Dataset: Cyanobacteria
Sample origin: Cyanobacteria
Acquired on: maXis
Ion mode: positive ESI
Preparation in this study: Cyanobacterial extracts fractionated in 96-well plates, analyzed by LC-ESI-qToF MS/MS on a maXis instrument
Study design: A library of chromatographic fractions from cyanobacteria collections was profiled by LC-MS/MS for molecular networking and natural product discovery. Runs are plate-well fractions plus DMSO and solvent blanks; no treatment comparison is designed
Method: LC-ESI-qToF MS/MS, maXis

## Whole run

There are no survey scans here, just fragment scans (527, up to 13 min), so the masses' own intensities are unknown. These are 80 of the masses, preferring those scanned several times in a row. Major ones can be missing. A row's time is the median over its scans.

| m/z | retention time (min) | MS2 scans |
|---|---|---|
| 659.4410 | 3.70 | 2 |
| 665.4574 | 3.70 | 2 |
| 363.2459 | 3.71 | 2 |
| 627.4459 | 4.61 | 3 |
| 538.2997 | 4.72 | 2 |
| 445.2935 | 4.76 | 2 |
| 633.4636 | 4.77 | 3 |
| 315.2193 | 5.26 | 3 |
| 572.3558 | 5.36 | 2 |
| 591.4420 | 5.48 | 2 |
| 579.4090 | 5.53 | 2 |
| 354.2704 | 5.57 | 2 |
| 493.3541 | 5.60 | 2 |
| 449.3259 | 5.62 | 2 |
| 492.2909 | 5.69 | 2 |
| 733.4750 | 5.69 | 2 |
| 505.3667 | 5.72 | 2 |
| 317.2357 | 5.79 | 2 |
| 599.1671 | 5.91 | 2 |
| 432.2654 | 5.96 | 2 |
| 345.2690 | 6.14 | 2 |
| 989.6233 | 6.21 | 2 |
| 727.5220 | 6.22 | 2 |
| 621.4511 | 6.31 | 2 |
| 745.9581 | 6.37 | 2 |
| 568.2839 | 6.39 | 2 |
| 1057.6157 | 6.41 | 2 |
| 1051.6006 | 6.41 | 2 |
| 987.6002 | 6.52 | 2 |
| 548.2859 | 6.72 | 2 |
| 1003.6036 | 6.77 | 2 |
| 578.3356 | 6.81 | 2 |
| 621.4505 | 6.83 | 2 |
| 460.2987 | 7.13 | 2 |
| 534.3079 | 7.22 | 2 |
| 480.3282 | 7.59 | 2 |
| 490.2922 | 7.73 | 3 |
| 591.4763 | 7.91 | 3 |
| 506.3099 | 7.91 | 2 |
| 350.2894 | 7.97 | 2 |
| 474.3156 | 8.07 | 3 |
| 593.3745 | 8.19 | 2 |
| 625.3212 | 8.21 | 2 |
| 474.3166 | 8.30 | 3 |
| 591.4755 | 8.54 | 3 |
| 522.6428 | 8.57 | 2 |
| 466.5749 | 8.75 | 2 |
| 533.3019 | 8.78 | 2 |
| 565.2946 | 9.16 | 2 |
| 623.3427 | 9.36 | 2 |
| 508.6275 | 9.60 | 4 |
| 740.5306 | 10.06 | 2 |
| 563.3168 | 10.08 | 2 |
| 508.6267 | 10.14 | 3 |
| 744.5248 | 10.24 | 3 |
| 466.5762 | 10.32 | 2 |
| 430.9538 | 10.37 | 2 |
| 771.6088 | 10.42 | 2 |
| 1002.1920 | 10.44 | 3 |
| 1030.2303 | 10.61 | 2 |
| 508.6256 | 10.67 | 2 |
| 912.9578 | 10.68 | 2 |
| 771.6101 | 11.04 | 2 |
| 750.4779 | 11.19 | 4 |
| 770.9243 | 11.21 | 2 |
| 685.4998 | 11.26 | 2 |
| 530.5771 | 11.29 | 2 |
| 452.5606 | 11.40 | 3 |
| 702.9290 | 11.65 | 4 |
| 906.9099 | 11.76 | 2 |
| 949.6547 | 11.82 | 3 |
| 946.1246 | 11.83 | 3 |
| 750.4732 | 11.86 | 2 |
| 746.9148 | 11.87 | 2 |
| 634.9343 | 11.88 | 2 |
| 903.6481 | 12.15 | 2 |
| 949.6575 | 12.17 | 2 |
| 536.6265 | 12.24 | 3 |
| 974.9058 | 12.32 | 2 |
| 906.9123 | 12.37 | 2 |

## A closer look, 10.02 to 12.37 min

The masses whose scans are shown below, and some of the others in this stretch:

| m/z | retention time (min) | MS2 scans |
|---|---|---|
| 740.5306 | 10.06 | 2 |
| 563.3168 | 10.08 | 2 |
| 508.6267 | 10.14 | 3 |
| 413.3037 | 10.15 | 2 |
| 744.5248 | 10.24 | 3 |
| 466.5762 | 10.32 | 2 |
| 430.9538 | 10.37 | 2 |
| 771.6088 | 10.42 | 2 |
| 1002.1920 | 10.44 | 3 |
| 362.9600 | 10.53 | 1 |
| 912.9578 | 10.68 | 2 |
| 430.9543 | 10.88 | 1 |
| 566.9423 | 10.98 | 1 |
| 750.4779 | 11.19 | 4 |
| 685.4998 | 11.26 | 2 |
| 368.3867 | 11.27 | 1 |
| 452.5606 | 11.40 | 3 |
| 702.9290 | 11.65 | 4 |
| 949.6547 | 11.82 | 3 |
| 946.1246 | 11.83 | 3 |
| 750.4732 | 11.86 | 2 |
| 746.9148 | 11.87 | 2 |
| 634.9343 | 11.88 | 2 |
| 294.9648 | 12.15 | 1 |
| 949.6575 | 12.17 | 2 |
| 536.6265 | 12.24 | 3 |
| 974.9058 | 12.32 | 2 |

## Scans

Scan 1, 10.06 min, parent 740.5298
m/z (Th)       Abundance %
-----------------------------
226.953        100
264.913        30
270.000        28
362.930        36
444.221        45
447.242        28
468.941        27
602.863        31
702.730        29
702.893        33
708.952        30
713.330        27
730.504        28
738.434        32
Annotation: Best ion formula, uncertain: C39H75NNaO10+. Another ion of the same compound would help confirm this.

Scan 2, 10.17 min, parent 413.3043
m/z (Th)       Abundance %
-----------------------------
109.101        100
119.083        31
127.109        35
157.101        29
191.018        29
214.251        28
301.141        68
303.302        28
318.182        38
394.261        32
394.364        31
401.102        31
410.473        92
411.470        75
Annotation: Best ion formula, uncertain: C27H41O3+.

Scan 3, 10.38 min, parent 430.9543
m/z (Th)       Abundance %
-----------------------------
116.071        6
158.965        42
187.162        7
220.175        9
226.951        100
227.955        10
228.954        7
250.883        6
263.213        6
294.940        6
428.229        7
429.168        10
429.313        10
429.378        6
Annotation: Likely inorganic or metal-containing ion.

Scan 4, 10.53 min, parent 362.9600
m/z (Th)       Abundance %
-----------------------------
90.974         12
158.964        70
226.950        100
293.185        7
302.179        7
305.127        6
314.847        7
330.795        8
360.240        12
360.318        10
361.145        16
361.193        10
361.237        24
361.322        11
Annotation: Likely inorganic or metal-containing ion. A better scan would help confirm this.

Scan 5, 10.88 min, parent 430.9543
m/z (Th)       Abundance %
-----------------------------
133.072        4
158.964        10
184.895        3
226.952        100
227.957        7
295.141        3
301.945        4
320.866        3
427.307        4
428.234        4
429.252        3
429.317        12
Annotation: Likely inorganic or metal-containing ion.

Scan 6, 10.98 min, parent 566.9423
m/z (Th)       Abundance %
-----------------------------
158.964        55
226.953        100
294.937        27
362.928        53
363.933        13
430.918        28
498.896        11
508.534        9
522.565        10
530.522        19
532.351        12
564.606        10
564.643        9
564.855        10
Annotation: Likely inorganic or metal-containing ion. A better scan would help confirm this.

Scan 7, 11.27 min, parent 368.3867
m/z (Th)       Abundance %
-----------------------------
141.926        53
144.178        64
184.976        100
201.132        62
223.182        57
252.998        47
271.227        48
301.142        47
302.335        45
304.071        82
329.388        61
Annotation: Best ion formula, uncertain: C24H50NO+. A better scan would help confirm this. Some main peaks are unassigned, so the spectrum may be mixed.

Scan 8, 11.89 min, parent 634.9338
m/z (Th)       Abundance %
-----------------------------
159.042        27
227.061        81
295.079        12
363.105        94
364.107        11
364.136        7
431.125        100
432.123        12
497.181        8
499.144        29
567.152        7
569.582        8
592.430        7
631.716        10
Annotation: Likely inorganic or metal-containing ion. A better scan would help confirm this.

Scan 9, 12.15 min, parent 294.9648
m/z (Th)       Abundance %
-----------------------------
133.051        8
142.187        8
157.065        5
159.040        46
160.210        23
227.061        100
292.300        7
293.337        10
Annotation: Likely inorganic or metal-containing ion. A better scan would help confirm this.

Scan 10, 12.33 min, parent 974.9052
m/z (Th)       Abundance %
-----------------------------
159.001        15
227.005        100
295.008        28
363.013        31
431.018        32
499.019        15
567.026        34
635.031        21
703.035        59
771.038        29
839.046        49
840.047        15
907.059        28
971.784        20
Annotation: Best ion formula, uncertain: C62H120NO6+. A better scan would help confirm this. Some main peaks are unassigned, so the spectrum may be mixed.

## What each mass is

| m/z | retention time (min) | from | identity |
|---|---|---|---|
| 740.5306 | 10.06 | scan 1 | tentatively C39H75NNaO10+ |
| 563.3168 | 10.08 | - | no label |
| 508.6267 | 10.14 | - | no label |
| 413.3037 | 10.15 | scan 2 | tentatively C27H41O3+ |
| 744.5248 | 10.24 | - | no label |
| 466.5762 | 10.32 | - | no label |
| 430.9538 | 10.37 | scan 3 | probably an inorganic or metal-containing ion |
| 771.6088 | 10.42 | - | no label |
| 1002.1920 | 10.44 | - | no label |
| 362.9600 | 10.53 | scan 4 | probably an inorganic or metal-containing ion |
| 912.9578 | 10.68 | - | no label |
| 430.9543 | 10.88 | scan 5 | probably an inorganic or metal-containing ion |
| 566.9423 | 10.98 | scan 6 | probably an inorganic or metal-containing ion |
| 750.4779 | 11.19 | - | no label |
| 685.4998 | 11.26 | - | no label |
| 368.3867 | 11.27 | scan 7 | tentatively C24H50NO+ (the spectrum may be mixed) |
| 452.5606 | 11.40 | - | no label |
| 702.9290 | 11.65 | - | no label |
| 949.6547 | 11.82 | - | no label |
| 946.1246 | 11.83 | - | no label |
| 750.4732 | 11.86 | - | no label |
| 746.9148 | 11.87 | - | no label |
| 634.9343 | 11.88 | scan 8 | probably an inorganic or metal-containing ion |
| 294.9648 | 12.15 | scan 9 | probably an inorganic or metal-containing ion |
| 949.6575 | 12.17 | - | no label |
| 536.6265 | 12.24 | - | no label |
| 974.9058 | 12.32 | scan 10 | tentatively C62H120NO6+ (the spectrum may be mixed) |